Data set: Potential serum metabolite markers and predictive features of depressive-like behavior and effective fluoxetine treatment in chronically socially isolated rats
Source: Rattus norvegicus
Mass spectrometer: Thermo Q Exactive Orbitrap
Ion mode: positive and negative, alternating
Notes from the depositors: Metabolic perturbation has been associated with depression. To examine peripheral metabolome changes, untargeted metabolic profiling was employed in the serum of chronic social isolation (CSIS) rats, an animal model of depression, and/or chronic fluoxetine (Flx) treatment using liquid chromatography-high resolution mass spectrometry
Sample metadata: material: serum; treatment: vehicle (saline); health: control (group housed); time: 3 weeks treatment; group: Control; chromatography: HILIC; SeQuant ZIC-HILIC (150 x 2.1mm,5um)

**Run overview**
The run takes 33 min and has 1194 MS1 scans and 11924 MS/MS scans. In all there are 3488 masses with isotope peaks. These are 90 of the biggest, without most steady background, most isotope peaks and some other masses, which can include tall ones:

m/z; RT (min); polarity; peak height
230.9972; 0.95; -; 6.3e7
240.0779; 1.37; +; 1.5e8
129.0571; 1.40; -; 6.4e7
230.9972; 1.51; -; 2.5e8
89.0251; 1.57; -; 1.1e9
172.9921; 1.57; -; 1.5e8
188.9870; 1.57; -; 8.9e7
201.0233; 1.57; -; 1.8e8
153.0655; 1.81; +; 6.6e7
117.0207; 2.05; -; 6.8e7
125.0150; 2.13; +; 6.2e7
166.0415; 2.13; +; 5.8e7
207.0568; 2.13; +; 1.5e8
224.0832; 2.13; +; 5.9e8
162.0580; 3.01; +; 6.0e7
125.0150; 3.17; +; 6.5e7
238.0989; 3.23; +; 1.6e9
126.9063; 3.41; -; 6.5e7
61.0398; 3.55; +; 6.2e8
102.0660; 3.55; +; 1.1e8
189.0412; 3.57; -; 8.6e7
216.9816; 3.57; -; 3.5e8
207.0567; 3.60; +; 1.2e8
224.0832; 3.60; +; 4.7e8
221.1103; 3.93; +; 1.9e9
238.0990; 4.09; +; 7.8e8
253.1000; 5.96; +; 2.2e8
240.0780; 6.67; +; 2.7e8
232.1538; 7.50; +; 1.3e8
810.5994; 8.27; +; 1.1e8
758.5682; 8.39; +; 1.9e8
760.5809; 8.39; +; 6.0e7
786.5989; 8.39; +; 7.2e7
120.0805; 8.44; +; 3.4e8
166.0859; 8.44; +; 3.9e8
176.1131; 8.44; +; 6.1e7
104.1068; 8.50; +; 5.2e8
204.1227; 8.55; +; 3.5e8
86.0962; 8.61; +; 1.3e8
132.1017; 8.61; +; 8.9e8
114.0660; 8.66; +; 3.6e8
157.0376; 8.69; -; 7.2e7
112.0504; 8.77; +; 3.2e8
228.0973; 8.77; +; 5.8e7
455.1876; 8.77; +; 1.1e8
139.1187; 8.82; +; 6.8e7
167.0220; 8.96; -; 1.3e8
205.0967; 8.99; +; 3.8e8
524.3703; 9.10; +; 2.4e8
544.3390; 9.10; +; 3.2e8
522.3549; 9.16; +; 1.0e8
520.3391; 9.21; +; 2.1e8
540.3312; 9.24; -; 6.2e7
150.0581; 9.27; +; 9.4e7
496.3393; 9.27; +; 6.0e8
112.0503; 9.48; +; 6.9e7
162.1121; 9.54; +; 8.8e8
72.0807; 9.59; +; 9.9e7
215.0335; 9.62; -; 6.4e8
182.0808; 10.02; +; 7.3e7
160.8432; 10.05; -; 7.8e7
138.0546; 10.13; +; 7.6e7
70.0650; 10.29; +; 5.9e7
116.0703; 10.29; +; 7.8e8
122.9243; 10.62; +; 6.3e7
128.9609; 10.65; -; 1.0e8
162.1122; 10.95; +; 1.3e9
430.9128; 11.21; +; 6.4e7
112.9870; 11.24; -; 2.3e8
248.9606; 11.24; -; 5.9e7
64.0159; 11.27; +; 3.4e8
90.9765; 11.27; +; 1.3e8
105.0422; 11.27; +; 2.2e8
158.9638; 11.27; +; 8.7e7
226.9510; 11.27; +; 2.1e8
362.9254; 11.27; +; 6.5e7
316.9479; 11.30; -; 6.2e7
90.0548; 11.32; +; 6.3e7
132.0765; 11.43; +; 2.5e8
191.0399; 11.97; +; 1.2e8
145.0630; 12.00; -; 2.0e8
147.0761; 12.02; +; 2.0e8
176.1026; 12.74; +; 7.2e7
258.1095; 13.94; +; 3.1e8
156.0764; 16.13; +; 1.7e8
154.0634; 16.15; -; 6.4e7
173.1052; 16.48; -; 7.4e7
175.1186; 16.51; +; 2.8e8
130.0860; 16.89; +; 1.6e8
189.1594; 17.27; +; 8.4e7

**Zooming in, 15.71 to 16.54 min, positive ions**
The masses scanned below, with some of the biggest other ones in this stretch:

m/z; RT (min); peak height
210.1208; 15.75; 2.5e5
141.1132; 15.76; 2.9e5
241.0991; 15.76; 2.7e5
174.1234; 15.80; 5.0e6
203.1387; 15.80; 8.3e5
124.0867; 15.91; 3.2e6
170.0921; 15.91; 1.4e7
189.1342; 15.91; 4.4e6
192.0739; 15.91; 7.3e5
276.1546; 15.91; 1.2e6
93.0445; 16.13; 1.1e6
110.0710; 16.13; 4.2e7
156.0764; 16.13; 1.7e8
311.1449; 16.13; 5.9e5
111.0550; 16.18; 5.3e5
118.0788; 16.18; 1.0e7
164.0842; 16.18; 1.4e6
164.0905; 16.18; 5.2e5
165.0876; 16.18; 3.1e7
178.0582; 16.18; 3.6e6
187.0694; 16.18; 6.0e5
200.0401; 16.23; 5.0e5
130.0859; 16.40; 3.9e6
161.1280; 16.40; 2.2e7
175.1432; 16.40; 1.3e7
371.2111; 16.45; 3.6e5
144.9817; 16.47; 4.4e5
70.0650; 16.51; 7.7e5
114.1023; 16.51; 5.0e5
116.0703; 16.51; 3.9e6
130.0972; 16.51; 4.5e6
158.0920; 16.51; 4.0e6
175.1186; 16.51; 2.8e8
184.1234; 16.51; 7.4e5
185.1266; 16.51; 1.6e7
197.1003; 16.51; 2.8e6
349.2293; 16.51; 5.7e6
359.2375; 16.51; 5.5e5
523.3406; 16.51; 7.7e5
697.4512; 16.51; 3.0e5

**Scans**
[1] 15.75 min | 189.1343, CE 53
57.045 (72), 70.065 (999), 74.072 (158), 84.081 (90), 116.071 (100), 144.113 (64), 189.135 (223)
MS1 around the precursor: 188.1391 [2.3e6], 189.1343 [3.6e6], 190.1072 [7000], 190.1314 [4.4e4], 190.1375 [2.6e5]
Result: Likely formula C7H16N4O2 ([M+H]+, ion C7H17N4O2+). Class: Carboxylic acids and derivatives.
Peaks:
  57.045: C2H5N2+
  70.065: C4H8N+
  84.081: C5H10N+
  116.071: C5H10NO2+
  144.113: C6H14N3O+
  189.135: C7H17N4O2+ precursor
Chance of each structure for C7H16N4O2 [M+H]+:
  N(5)-methyl-arginine, CN(CCCC(N)C(=O)O)C(=N)N, p=11%
  not listed, p=89%

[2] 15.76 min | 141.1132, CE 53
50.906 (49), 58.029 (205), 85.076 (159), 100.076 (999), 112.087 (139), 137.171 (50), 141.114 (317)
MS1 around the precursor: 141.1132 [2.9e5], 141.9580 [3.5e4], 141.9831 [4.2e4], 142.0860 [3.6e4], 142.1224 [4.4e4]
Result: The ion is C6H13N4+. Much of the strong signal is not assigned to this ion.

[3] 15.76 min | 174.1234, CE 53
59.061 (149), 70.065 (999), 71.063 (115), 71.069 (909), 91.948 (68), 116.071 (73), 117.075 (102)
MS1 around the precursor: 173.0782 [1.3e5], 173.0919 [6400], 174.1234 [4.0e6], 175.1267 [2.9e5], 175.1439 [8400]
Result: [M+H]+ of C7H15N3O2; a weak lead is NIO, CC(=N)NCCCC(N)C(=O)O or something close to it. Class: Carboxylic acids and derivatives.
Peaks:
  59.061: C2H7N2+
  70.065: C4H8N+
  116.071: C5H10NO2+
Chance of each structure for C7H15N3O2 [M+H]+:
  NIO, CC(=N)NCCCC(N)C(=O)O, p=38%
  not listed, p=62%

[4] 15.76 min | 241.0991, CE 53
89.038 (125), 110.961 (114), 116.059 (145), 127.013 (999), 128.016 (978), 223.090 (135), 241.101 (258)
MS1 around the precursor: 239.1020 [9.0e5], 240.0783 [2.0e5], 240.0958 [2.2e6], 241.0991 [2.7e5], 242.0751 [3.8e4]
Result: Neutral losses: H2O to 223.090.

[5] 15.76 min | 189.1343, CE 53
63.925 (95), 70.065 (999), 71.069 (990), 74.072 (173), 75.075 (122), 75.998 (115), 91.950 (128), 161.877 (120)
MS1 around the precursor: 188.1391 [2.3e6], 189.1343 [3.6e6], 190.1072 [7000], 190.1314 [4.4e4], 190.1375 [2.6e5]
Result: Likely formula C7H16N4O2 ([M+H]+, ion C7H17N4O2+). Much of the strong signal is not assigned to this ion.

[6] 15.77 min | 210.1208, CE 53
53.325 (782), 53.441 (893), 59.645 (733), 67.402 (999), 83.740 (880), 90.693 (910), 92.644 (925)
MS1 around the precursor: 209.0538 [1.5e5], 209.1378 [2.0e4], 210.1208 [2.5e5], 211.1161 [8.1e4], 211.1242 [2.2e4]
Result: The ion is C8H17N3NaO2+. Another ion of the same compound would help confirm this. Much of the strong signal is not assigned to this ion.

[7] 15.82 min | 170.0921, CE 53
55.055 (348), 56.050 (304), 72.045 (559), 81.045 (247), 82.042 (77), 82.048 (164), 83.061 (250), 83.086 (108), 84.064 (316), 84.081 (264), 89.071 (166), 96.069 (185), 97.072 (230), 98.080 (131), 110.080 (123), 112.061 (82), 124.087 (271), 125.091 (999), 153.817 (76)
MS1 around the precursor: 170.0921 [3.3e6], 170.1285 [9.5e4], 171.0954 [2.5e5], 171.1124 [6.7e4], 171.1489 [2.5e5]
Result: Likely formula C7H11N3O2 ([M+H]+, ion C7H12N3O2+). Class: Carboxylic acids and derivatives.
Peaks:
  55.055: C4H7+
  56.050: C3H6N+
  72.045: C3H6NO+
  81.045: C4H5N2+
  83.061: C4H7N2+
  83.086: C6H11+
  84.081: C5H10N+
  89.071: C3H9N2O+
  124.087: C6H10N3+
Chance of each structure:
  1-Methyl-L-histidine, Cn1cnc(CC(N)C(=O)O)c1 as [M+H]+, p=38%
  3-methylhistidine, C[n+]1c[nH]cc1CC(N)C(=O)O as [M+H]+, p=7%
  N-Methylhistidine, CNC(Cc1cnc[nH]1)C(=O)O as [M+H]+, p=3%
  not listed, p=52%

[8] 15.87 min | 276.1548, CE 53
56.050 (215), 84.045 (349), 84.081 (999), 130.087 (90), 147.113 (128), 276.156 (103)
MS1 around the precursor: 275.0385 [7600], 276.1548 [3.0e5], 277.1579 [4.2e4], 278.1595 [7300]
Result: Likely formula C11H21N3O5 ([M+H]+, ion C11H22N3O5+). Class: Carboxylic acids and derivatives.
Peaks:
  56.050: C3H6N+
  84.045: C4H6NO+
  84.081: C5H10N+
  130.087: C6H12NO2+
  147.113: C6H15N2O2+
  276.156: C11H22N3O5+ precursor
Chance of each structure for C11H21N3O5 [M+H]+:
  gamma-Glutamyllysine, NCCCCC(NC(=O)CCC(N)C(=O)O)C(=O)O, p=22%
  lysylglutamic acid, NCCCCC(N)C(=O)NC(CCC(=O)O)C(=O)O, p=10%
  H-Glu-Lys-OH, NCCCCC(NC(=O)C(N)CCC(=O)O)C(=O)O, p=4%
  NC(CCCCNC(=O)CCC(N)C(=O)O)C(=O)O, p=4%
  not listed, p=60%

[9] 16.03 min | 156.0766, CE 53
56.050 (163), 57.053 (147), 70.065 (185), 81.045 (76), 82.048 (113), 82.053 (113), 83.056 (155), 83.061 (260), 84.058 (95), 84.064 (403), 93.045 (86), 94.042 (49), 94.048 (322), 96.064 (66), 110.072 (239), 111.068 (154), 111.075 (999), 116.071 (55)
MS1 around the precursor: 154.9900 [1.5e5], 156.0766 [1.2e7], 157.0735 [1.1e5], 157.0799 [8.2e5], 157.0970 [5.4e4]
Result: The ion is C6H10N3O2+. Much of the strong signal is not assigned to this ion.

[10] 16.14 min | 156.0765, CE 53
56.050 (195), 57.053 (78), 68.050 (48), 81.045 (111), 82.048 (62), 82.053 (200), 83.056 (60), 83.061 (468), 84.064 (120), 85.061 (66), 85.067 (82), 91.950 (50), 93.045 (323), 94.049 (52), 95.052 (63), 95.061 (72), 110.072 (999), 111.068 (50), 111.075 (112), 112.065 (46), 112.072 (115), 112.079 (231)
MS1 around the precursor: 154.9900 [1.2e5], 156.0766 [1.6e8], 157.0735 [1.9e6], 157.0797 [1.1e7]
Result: Likely histidine, NC(Cc1c[nH]cn1)C(=O)O (C6H9N3O2, [M+H]+). Class: Carboxylic acids and derivatives.
Peaks:
  56.050: C3H6N+
  68.050: C4H6N+
  81.045: C4H5N2+ from *Cc1c[nH]cn1
  83.061: C4H7N2+ from *Cc1c[nH]cn1
  93.045: C5H5N2+
  95.061: C5H7N2+
  110.072: C5H8N3+ histidine immonium
Chance of each structure for C6H9N3O2 [M+H]+:
  histidine, NC(Cc1c[nH]cn1)C(=O)O, p=83%
  [2-amino-2-(1H-imidazol-5-yl)ethyl] formate, NC(COC=O)c1cnc[nH]1, p=8%
  not listed, p=9%

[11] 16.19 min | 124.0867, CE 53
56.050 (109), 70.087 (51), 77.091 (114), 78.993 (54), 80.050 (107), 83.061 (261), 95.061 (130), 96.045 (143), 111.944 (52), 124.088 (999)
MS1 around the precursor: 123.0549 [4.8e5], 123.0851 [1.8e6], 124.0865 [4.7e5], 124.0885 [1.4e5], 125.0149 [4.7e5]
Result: This mass peaks at the same time as that of scan 7, whose fragments include this mass, so it may be a piece broken off in the ion source. Going by this scan only: The ion is C6H10N3+. May be an in-source fragment.
Peaks:
  56.050: C3H6N+
  80.050: C5H6N+
  83.061: C4H7N2+
  95.061: C5H7N2+
  124.088: C6H10N3+ precursor

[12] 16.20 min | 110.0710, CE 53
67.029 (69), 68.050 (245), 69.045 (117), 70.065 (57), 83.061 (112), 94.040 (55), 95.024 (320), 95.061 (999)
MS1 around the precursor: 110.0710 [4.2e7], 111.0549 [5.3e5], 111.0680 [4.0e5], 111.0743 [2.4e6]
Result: Appears at about the same time as scan 10, whose fragments include this mass, so it may be a piece broken off in the ion source. From this scan alone: The ion is C5H8N3+. May be an in-source fragment.

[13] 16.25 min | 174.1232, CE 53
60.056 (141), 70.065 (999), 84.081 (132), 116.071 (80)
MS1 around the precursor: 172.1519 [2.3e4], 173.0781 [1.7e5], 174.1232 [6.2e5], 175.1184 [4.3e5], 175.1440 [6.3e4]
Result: Tentatively NIO, CC(=N)NCCCC(N)C(=O)O (C7H15N3O2, [M+H]+). Class: Carboxylic acids and derivatives.
Peaks:
  70.065: C4H8N+
  84.081: C5H10N+
  116.071: C5H10NO2+
Chance of each structure for C7H15N3O2 [M+H]+:
  NIO, CC(=N)NCCCC(N)C(=O)O, p=59%
  5-amino-2-(2-aminoethylideneamino)pentanoic acid, NCC=NC(CCCN)C(=O)O, p=3%
  not listed, p=38%

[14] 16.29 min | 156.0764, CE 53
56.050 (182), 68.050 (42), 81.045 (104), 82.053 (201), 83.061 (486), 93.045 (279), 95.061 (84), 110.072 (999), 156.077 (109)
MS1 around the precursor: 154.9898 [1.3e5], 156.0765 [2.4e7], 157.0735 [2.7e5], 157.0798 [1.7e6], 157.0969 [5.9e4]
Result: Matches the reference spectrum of histidine. Formula C6H9N3O2, ion [M+H]+, structure NC(Cc1cnc[nH]1)C(=O)O. No standard was run, so an isomer is possible. Compound class: Carboxylic acids and derivatives.
Peaks:
  56.050: C3H6N+
  68.050: C4H6N+
  81.045: C4H5N2+ from *Cc1cnc[nH]1
  83.061: C4H7N2+ from *Cc1cnc[nH]1
  93.045: C5H5N2+
  95.061: C5H7N2+
  110.072: C5H8N3+ histidine immonium
  156.077: C6H10N3O2+ precursor

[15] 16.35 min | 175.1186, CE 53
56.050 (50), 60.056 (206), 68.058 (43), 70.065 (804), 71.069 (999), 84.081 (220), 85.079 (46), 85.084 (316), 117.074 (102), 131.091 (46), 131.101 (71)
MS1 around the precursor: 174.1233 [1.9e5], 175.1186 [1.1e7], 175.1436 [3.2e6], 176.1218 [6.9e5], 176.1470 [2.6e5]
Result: The ion is C6H15N4O2+. Much of the strong signal is not assigned to this ion.

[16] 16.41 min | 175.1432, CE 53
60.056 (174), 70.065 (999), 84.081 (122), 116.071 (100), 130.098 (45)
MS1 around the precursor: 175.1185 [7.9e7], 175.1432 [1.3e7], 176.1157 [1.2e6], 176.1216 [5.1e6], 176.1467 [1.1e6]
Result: The ion is C8H19N2O2+. Class: Carboxylic acids and derivatives.
Peaks:
  70.065: C4H8N+
  84.081: C5H10N+
  116.071: C5H10NO2+

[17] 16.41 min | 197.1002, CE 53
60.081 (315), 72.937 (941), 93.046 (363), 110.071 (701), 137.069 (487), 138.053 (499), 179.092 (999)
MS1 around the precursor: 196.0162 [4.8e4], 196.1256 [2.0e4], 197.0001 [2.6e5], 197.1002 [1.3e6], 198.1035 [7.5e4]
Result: Elutes with scan 15, and the two masses fit one molecule, C6H14N4O2, as [M+H]+ there and [M+Na]+ here. That would make the ion C6H14N4NaO2+.
Peaks:
  60.081: C3H10N+
  93.046: C5H5N2+
  110.071: C5H8N3+
  137.069: C5H10N2NaO+
  138.053: C5H9NNaO2+
  179.092: C6H12N4NaO+
Chance of each structure for C6H14N4O2 [M+Na]+:
  Arginine, NC(N)=NCCCC(N)C(=O)O, p=37%
  not listed, p=63%

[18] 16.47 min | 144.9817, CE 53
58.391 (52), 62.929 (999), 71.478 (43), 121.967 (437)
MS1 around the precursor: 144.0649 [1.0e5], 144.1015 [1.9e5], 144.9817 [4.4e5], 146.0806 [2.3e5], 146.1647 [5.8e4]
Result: Reads as inorganic or metal-containing ion.

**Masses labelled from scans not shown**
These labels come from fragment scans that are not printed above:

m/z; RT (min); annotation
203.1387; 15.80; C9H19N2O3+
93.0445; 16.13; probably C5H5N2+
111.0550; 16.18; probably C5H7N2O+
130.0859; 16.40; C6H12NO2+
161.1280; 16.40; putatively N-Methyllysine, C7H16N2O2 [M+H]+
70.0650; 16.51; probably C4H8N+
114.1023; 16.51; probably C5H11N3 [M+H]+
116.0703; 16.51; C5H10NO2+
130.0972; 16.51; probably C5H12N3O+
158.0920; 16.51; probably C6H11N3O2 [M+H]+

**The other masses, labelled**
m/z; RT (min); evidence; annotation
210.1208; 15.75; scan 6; probably C8H17N3NaO2+ (the spectrum may be mixed)
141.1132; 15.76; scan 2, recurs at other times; probably C6H13N4+ (the spectrum may be mixed) (perhaps background, or a peak's tail)
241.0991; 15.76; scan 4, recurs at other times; unknown (perhaps background, or a peak's tail)
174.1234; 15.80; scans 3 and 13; tentatively NIO or an isomer, C7H15N3O2 [M+H]+
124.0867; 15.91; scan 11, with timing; C6H10N3+, probably an in-source fragment of the molecule that gives 170.0921 (C7H11N3O2)
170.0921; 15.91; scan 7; probably C7H11N3O2 [M+H]+
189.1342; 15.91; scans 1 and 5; probably C7H16N4O2 [M+H]+
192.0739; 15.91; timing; probably [M+Na]+ of the molecule that gives 170.0921 (C7H11N3O2)
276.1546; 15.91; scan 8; probably C11H21N3O5 [M+H]+
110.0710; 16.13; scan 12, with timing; C5H8N3+, probably an in-source fragment of the molecule that gives 156.0764 (likely histidine)
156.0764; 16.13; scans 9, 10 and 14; likely histidine, C6H9N3O2 [M+H]+
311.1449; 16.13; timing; probably [2M+H]+ of the molecule that gives 156.0764 (likely histidine)
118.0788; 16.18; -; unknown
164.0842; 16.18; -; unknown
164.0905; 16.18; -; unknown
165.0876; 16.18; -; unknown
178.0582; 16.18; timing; probably [M+Na]+ of the molecule that gives 156.0764 (likely histidine)
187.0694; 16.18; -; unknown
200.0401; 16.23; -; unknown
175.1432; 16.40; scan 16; C8H19N2O2+
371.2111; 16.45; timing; probably [2M+Na]+ of the molecule that gives 197.1003 (C6H14N4O2)
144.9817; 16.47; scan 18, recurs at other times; probably an inorganic or metal-containing ion (perhaps background, or a peak's tail)
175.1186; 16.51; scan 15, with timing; probably [M+H]+ of the molecule that gives 197.1003 (C6H14N4O2)
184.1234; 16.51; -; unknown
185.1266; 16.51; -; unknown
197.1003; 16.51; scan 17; probably C6H14N4O2 [M+Na]+
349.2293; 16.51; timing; probably [2M+H]+ of the molecule that gives 197.1003 (C6H14N4O2)
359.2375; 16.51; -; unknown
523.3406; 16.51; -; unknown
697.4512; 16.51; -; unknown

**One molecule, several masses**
- At 15.91 min, 3 masses probably come from one molecule, C7H11N3O2: 170.0921 [M+H]+, 192.0739 [M+Na]+ and 124.0867 fragment.
- At 16.13 min, 4 masses probably come from one molecule, likely histidine (C6H9N3O2): 156.0764 [M+H]+, 178.0582 [M+Na]+, 311.1449 [2M+H]+ and 110.0710 fragment.
- At 16.51 min, 4 masses probably come from one molecule, C6H14N4O2: 197.1003 [M+Na]+, 175.1186 [M+H]+, 349.2293 [2M+H]+ and 371.2111 [2M+Na]+.